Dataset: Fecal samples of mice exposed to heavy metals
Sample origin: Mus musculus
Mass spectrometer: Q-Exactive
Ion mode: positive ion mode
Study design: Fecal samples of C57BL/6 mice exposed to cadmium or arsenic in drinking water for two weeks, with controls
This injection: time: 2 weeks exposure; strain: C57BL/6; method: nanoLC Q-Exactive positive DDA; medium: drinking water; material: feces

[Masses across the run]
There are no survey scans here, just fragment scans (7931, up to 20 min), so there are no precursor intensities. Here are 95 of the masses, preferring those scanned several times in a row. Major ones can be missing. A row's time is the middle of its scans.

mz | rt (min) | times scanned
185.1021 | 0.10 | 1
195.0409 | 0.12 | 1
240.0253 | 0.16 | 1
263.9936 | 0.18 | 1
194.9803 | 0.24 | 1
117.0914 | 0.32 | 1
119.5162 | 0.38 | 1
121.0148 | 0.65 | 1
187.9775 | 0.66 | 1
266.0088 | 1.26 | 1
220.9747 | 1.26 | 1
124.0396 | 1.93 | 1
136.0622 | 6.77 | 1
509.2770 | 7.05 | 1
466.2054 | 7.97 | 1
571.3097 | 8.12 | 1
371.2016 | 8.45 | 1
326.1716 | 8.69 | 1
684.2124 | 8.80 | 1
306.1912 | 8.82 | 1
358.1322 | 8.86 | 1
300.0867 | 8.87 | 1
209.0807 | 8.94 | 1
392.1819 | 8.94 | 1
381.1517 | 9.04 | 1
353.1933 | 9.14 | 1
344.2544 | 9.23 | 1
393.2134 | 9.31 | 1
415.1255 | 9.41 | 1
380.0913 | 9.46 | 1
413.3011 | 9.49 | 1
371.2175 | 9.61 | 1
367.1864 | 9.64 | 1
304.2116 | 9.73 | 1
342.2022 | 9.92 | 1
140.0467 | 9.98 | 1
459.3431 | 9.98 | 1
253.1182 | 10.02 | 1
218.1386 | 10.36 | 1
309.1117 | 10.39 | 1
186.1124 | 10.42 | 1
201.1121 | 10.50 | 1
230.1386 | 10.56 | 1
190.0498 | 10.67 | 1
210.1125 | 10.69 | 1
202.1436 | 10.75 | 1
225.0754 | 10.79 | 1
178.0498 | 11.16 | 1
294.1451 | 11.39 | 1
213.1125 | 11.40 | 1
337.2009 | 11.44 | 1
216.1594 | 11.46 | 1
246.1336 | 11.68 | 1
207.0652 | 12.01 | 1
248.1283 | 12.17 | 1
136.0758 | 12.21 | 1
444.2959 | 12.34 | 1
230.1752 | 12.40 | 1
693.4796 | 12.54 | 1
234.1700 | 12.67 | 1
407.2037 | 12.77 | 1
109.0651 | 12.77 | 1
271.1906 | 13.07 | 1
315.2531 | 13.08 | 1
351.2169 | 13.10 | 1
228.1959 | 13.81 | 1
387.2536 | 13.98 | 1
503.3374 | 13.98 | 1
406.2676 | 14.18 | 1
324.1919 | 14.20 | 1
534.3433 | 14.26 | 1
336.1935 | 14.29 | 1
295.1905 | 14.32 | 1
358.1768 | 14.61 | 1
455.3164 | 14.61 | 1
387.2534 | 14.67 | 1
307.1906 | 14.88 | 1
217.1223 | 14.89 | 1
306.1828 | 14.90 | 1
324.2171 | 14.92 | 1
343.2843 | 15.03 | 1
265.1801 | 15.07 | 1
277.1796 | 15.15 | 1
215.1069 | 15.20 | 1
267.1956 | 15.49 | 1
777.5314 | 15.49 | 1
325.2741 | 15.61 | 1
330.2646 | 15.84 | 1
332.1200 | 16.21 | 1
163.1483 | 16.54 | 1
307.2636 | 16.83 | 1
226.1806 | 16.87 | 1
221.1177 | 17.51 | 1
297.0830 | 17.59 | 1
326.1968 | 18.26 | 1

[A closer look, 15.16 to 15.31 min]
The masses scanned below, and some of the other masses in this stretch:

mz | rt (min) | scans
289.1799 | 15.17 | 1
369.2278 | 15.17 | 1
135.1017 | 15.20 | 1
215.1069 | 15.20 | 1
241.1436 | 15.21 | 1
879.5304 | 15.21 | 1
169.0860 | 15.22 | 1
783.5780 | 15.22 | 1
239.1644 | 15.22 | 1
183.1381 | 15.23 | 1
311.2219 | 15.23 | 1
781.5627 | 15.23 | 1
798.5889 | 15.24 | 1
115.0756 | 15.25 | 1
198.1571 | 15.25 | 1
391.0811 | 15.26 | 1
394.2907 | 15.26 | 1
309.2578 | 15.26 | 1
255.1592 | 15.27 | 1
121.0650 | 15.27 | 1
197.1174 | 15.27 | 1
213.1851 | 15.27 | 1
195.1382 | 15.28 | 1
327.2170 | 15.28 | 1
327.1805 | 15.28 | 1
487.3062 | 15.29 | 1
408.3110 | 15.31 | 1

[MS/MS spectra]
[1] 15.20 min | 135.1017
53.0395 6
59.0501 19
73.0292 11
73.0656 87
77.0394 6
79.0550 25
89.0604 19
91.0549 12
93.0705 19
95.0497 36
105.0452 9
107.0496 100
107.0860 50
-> The ion is C6H15O3+.

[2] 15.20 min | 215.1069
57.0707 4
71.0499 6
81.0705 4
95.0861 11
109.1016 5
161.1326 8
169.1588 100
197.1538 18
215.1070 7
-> C14H15O2+; most likely C14H14O2 as [M+H]+. No structure assigned. Much of the strong signal is not assigned to this ion.

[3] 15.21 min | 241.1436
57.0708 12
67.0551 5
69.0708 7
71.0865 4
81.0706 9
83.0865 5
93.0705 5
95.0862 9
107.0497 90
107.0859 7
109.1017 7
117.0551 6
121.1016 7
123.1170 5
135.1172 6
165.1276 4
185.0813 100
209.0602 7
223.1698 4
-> C13H21O4+; most likely C13H20O4 as [M+H]+. No structure assigned. Estimated probability 0.90.
Peaks:
  185.0813 C9H13O4+
  165.1276 C11H17O+
  135.1172 C10H15+
  123.1170 C9H15+
  121.1016 C9H13+
  117.0551 C5H9O3+
  109.1017 C8H13+
  107.0859 C8H11+
  107.0497 C7H7O+
  95.0862 C7H11+
  93.0705 C7H9+
  83.0865 C6H11+
  81.0706 C6H9+
  71.0865 C5H11+
  69.0708 C5H9+
  67.0551 C5H7+
  57.0708 C4H9+

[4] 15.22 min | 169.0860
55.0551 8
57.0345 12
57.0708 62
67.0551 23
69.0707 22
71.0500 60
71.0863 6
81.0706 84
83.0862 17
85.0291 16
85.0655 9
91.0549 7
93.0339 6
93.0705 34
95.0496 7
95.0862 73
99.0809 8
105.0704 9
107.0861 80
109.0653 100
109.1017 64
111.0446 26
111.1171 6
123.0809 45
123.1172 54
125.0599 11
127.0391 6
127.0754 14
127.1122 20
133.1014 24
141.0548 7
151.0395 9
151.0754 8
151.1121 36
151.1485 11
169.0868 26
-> The ion is C9H13O3+. Estimated probability 0.99.
Peaks:
  169.0868 precursor
  151.0754 C9H11O2+
  141.0548 C7H9O3+
  127.0754 C7H11O2+
  127.0391 C6H7O3+
  125.0599 C7H9O2+
  123.0809 C8H11O+
  111.0446 C6H7O2+
  109.0653 C7H9O+
  107.0861 C8H11+
  105.0704 C8H9+
  99.0809 C6H11O+
  95.0862 C7H11+
  95.0496 C6H7O+
  93.0705 C7H9+
  93.0339 C6H5O+
  91.0549 C7H7+
  85.0655 C5H9O+
  85.0291 C4H5O2+
  83.0862 C6H11+
  81.0706 C6H9+
  71.0863 C5H11+
  71.0500 C4H7O+
  69.0707 C5H9+
  67.0551 C5H7+
  57.0708 C4H9+
  57.0345 C3H5O+
  55.0551 C4H7+

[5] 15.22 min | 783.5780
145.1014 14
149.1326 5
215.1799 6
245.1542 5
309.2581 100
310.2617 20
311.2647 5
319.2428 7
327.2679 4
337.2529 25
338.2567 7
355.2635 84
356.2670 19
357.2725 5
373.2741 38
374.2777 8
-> Ion formula probably C48H79O8+. The call may need more than this one scan. Estimated probability 0.59.
Possible structures for C48H78O8 [M+H]+ (probability):
  0.20 CC(CCC(=O)O)C1CCC2C3C(O)CC4CC(OC(=O)CCC(C)C5CCC6C7C(O)CC8CC(O)CCC8(C)C7CC(O)C56C)CCC4(C)C3CCC12C
  0.05 CC(CCC(=O)OC1CCC2(C)C(C1)CC(O)C1C2CC(O)C2(C)C(C(C)CCC(=O)O)CCC12)C1CCC2C3CCC4CC(O)CCC4(C)C3CC(O)C12C
  0.04 CC(CCC(=O)OC1CCC2(C)C(C1)CC(O)C1C2CC(O)C2(C)C(C(C)CCC(=O)O)CCC12)C1CCC2C3C(O)CC4CC(O)CCC4(C)C3CCC12C
  0.71 other
Peaks:
  373.2741 C24H37O3+
  355.2635 C24H35O2+
  337.2529 C24H33O+
  319.2428 C24H31+
  309.2581 C23H33+
  245.1542 C16H21O2+
  215.1799 C16H23+
  149.1326 C11H17+
  145.1014 C11H13+

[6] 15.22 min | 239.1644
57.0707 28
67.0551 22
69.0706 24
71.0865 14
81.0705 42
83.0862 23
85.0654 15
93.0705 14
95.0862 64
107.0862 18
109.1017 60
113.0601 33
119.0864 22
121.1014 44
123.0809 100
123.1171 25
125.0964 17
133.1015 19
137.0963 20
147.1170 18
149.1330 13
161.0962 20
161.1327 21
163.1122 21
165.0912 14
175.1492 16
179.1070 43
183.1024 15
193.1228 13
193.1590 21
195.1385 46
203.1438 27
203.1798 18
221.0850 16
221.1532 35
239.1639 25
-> The ion is C14H23O3+. Estimated probability 1.00.
Peaks:
  239.1639 precursor
  203.1438 C14H19O+
  195.1385 C12H19O2+
  193.1590 C13H21O+
  193.1228 C12H17O2+
  183.1024 C10H15O3+
  179.1070 C11H15O2+
  175.1492 C13H19+
  165.0912 C10H13O2+
  163.1122 C11H15O+
  161.1327 C12H17+
  161.0962 C11H13O+
  149.1330 C11H17+
  147.1170 C11H15+
  137.0963 C9H13O+
  133.1015 C10H13+
  125.0964 C8H13O+
  123.1171 C9H15+
  123.0809 C8H11O+
  121.1014 C9H13+
  119.0864 C9H11+
  113.0601 C6H9O2+
  109.1017 C8H13+
  107.0862 C8H11+
  95.0862 C7H11+
  93.0705 C7H9+
  85.0654 C5H9O+
  83.0862 C6H11+
  81.0705 C6H9+
  71.0865 C5H11+
  69.0706 C5H9+
  67.0551 C5H7+
  57.0707 C4H9+

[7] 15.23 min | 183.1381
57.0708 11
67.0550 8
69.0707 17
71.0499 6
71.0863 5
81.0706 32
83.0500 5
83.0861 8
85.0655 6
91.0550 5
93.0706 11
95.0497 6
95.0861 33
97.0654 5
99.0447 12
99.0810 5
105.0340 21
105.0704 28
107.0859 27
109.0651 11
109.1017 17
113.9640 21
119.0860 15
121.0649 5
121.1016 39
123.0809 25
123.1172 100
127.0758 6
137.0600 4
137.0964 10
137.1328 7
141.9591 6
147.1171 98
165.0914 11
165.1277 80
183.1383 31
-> The ion is C11H19O2+. Estimated probability 1.00.
Peaks:
  183.1383 precursor
  165.1277 C11H17O+
  147.1171 C11H15+
  137.1328 C10H17+
  137.0964 C9H13O+
  127.0758 C7H11O2+
  123.1172 C9H15+
  123.0809 C8H11O+
  121.1016 C9H13+
  121.0649 C8H9O+
  119.0860 C9H11+
  109.1017 C8H13+
  109.0651 C7H9O+
  107.0859 C8H11+
  105.0704 C8H9+
  99.0810 C6H11O+
  99.0447 C5H7O2+
  97.0654 C6H9O+
  95.0861 C7H11+
  95.0497 C6H7O+
  93.0706 C7H9+
  91.0550 C7H7+
  85.0655 C5H9O+
  83.0861 C6H11+
  83.0500 C5H7O+
  81.0706 C6H9+
  71.0863 C5H11+
  71.0499 C4H7O+
  69.0707 C5H9+
  67.0550 C5H7+
  57.0708 C4H9+

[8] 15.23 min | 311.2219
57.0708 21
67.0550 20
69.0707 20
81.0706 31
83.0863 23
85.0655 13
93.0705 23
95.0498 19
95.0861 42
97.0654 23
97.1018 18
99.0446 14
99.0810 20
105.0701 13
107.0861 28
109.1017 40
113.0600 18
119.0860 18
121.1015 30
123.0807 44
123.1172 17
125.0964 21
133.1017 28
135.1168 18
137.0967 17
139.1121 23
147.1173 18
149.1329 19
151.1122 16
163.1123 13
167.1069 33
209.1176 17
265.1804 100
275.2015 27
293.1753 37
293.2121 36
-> The ion is C18H31O4+. Estimated probability 1.00.
Peaks:
  293.2121 C18H29O3+
  275.2015 C18H27O2+
  265.1804 C16H25O3+
  209.1176 C12H17O3+
  167.1069 C10H15O2+
  163.1123 C11H15O+
  151.1122 C10H15O+
  149.1329 C11H17+
  147.1173 C11H15+
  139.1121 C9H15O+
  137.0967 C9H13O+
  135.1168 C10H15+
  133.1017 C10H13+
  125.0964 C8H13O+
  123.1172 C9H15+
  123.0807 C8H11O+
  121.1015 C9H13+
  119.0860 C9H11+
  113.0600 C6H9O2+
  109.1017 C8H13+
  107.0861 C8H11+
  105.0701 C8H9+
  99.0810 C6H11O+
  99.0446 C5H7O2+
  97.1018 C7H13+
  97.0654 C6H9O+
  95.0861 C7H11+
  95.0498 C6H7O+
  93.0705 C7H9+
  85.0655 C5H9O+
  83.0863 C6H11+
  81.0706 C6H9+
  69.0707 C5H9+
  67.0550 C5H7+
  57.0708 C4H9+

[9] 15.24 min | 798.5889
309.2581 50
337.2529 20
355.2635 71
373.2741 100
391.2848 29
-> Likely 12-Ketolithocholic acid, CC(CCC(=O)O)C1CCC2C3CCC4CC(O)CCC4(C)C3CC(=O)C12C or a close isomer (C24H38O4, [2M+NH4]+). Another ion of the same compound would help confirm this. Estimated probability 0.77.
Peaks:
  391.2848 C24H39O4+
  373.2741 C24H37O3+
  355.2635 C24H35O2+
  337.2529 C24H33O+
  309.2581 C23H33+

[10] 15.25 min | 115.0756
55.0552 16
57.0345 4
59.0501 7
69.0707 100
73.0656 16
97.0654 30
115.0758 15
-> The ion is C6H11O2+. Estimated probability 1.00.
Peaks:
  115.0758 precursor
  97.0654 C6H9O+
  73.0656 C4H9O+
  69.0707 C5H9+
  59.0501 C3H7O+
  57.0345 C3H5O+
  55.0552 C4H7+

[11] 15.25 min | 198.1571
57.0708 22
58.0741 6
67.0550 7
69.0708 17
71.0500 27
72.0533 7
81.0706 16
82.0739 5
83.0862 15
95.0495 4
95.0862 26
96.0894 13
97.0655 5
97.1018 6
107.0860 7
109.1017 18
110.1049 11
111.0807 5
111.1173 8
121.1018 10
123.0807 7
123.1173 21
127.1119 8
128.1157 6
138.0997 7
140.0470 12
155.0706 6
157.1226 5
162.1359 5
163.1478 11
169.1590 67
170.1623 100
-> The ion is C12H21O2+. The selected precursor is its M+1 isotope peak. Estimated probability 0.98.

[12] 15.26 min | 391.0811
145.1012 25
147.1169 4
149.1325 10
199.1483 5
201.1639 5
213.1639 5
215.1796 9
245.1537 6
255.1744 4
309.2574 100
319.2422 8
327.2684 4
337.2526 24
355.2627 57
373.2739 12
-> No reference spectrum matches. Formula: undetermined. Small ions: 149.1325 C11H17+, 145.1012 C11H13+.

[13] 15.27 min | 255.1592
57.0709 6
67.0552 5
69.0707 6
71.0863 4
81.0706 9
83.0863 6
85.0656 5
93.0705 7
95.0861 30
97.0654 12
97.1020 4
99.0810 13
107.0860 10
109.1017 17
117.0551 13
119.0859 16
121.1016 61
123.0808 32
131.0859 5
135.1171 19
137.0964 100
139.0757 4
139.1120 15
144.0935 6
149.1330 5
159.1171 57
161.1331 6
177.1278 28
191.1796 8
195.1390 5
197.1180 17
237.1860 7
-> The ion is C14H23O4+. Estimated probability 0.97.
Peaks:
  197.1180 C11H17O3+
  195.1390 C12H19O2+
  177.1278 C12H17O+
  161.1331 C12H17+
  159.1171 C12H15+
  149.1330 C11H17+
  139.1120 C9H15O+
  139.0757 C8H11O2+
  137.0964 C9H13O+
  135.1171 C10H15+
  131.0859 C10H11+
  123.0808 C8H11O+
  121.1016 C9H13+
  119.0859 C9H11+
  117.0551 C5H9O3+
  109.1017 C8H13+
  107.0860 C8H11+
  99.0810 C6H11O+
  97.1020 C7H13+
  97.0654 C6H9O+
  95.0861 C7H11+
  93.0705 C7H9+
  85.0656 C5H9O+
  83.0863 C6H11+
  81.0706 C6H9+
  71.0863 C5H11+
  69.0707 C5H9+
  67.0552 C5H7+
  57.0709 C4H9+

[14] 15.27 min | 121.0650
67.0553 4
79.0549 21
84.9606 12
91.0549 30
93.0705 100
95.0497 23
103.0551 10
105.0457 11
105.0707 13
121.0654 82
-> The ion is C8H9O+. Estimated probability 1.00.
Peaks:
  121.0654 precursor
  103.0551 C8H7+
  95.0497 C6H7O+
  93.0705 C7H9+
  91.0549 C7H7+
  79.0549 C6H7+
  67.0553 C5H7+

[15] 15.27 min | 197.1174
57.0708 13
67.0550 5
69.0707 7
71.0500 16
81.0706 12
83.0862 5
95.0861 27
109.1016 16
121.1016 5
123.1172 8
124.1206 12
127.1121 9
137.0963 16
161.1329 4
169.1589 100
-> C11H17O3+; most likely C11H16O3 as [M+H]+. No structure assigned. Much of the strong signal is not assigned to this ion.

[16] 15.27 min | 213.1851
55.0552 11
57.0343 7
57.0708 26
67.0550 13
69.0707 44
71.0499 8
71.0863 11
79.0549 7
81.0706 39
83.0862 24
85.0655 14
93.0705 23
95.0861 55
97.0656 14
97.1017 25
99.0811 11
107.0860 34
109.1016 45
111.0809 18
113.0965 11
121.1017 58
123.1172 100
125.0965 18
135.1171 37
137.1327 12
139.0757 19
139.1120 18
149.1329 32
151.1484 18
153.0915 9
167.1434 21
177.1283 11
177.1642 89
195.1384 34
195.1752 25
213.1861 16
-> C13H25O2+; most likely C13H24O2 as [M+H]+. No structure assigned. Estimated probability 0.96.
Peaks:
  213.1861 precursor
  195.1752 C13H23O+
  177.1642 C13H21+
  167.1434 C11H19O+
  151.1484 C11H19+
  149.1329 C11H17+
  139.1120 C9H15O+
  137.1327 C10H17+
  135.1171 C10H15+
  125.0965 C8H13O+
  123.1172 C9H15+
  113.0965 C7H13O+
  111.0809 C7H11O+
  109.1016 C8H13+
  107.0860 C8H11+
  99.0811 C6H11O+
  97.1017 C7H13+
  97.0656 C6H9O+
  95.0861 C7H11+
  93.0705 C7H9+
  85.0655 C5H9O+
  83.0862 C6H11+
  81.0706 C6H9+
  79.0549 C6H7+
  71.0863 C5H11+
  71.0499 C4H7O+
  69.0707 C5H9+
  67.0550 C5H7+
  57.0708 C4H9+
  57.0343 C3H5O+
  55.0552 C4H7+

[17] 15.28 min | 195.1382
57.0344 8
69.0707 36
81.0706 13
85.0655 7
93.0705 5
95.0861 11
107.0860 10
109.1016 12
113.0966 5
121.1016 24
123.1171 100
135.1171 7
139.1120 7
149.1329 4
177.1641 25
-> The ion is C12H19O2+. Estimated probability 1.00.
Peaks:
  149.1329 C11H17+
  139.1120 C9H15O+
  135.1171 C10H15+
  123.1171 C9H15+
  121.1016 C9H13+
  113.0966 C7H13O+
  109.1016 C8H13+
  107.0860 C8H11+
  95.0861 C7H11+
  93.0705 C7H9+
  85.0655 C5H9O+
  81.0706 C6H9+
  69.0707 C5H9+
  57.0344 C3H5O+

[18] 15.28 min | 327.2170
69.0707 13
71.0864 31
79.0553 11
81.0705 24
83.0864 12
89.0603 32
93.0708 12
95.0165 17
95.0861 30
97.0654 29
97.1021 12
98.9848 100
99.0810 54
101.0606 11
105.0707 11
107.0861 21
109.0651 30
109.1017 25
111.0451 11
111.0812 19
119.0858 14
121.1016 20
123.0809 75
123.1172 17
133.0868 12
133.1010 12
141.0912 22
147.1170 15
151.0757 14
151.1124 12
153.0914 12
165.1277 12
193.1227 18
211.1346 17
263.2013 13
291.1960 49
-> Ion formula probably C18H31O5+. Estimated probability 0.63.
Peaks:
  291.1960 C18H27O3+
  263.2013 C17H27O2+
  211.1346 C12H19O3+
  193.1227 C12H17O2+
  165.1277 C11H17O+
  153.0914 C9H13O2+
  151.1124 C10H15O+
  151.0757 C9H11O2+
  147.1170 C11H15+
  141.0912 C8H13O2+
  133.1010 C10H13+
  123.1172 C9H15+
  123.0809 C8H11O+
  121.1016 C9H13+
  119.0858 C9H11+
  111.0812 C7H11O+
  111.0451 C6H7O2+
  109.1017 C8H13+
  109.0651 C7H9O+
  107.0861 C8H11+
  105.0707 C8H9+
  101.0606 C5H9O2+
  99.0810 C6H11O+
  97.1021 C7H13+
  97.0654 C6H9O+
  95.0861 C7H11+
  93.0708 C7H9+
  83.0864 C6H11+
  81.0705 C6H9+
  79.0553 C6H7+
  71.0864 C5H11+
  69.0707 C5H9+

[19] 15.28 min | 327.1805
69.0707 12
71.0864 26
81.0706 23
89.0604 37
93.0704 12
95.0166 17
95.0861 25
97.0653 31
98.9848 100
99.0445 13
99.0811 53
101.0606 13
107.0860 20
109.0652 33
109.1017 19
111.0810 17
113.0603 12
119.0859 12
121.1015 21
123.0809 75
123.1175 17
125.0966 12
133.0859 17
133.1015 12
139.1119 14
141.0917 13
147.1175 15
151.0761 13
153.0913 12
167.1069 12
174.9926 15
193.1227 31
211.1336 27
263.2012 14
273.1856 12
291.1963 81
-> Ion formula probably C17H27O6+. Another ion of the same compound would help confirm this. Estimated probability 0.79.
Peaks:
  211.1336 C12H19O3+
  193.1227 C12H17O2+
  167.1069 C10H15O2+
  153.0913 C9H13O2+
  151.0761 C9H11O2+
  147.1175 C11H15+
  141.0917 C8H13O2+
  139.1119 C9H15O+
  133.1015 C10H13+
  133.0859 C6H13O3+
  125.0966 C8H13O+
  123.1175 C9H15+
  123.0809 C8H11O+
  121.1015 C9H13+
  119.0859 C9H11+
  113.0603 C6H9O2+
  111.0810 C7H11O+
  109.1017 C8H13+
  109.0652 C7H9O+
  107.0860 C8H11+
  101.0606 C5H9O2+
  99.0811 C6H11O+
  99.0445 C5H7O2+
  97.0653 C6H9O+
  95.0861 C7H11+
  93.0704 C7H9+
  89.0604 C4H9O2+
  81.0706 C6H9+
  71.0864 C5H11+
  69.0707 C5H9+

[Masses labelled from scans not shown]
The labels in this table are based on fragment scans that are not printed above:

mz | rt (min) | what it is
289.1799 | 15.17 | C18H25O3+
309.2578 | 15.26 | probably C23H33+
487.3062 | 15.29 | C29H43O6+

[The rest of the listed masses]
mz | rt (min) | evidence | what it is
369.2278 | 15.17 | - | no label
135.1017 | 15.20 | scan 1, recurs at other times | probably C6H15O3+ (perhaps background, or a peak's tail)
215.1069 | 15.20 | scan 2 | probably C14H14O2 [M+H]+ (the spectrum may be mixed)
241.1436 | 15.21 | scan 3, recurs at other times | probably C13H20O4 [M+H]+ (perhaps background, or a peak's tail)
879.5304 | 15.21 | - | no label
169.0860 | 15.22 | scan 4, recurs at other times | C9H13O3+ (perhaps background, or a peak's tail)
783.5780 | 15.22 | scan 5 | tentatively C48H79O8+
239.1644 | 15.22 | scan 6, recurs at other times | C14H23O3+ (perhaps background, or a peak's tail)
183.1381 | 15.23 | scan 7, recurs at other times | C11H19O2+ (perhaps background, or a peak's tail)
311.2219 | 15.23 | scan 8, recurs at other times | C18H31O4+ (perhaps background, or a peak's tail)
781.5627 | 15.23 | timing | probably [2M+H]+ of the molecule that gives 798.5889 (likely 12-Ketolithocholic acid or an isomer)
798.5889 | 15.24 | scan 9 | likely 12-Ketolithocholic acid or an isomer, C24H38O4 [2M+NH4]+
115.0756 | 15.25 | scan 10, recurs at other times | C6H11O2+ (perhaps background, or a peak's tail)
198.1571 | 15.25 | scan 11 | perhaps an isotope peak of C12H21O2+
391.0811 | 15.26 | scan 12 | no label
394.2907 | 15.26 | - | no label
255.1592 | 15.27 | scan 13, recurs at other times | C14H23O4+ (perhaps background, or a peak's tail)
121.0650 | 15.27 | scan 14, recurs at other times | C8H9O+ (perhaps background, or a peak's tail)
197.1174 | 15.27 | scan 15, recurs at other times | probably C11H16O3 [M+H]+ (the spectrum may be mixed) (perhaps background, or a peak's tail)
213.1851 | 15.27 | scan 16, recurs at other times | probably C13H24O2 [M+H]+ (perhaps background, or a peak's tail)
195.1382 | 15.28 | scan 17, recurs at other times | C12H19O2+ (perhaps background, or a peak's tail)
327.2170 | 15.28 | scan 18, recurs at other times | tentatively C18H31O5+ (perhaps background, or a peak's tail)
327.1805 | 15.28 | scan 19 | tentatively C17H27O6+
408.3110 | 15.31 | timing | probably [M+NH4]+ of the molecule that gives 798.5889 (likely 12-Ketolithocholic acid or an isomer)

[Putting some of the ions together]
- At 15.24 min, 3 masses probably come from one molecule, likely 12-Ketolithocholic acid or an isomer (C24H38O4): 798.5889 [2M+NH4]+, 408.3110 [M+NH4]+ and 781.5627 [2M+H]+.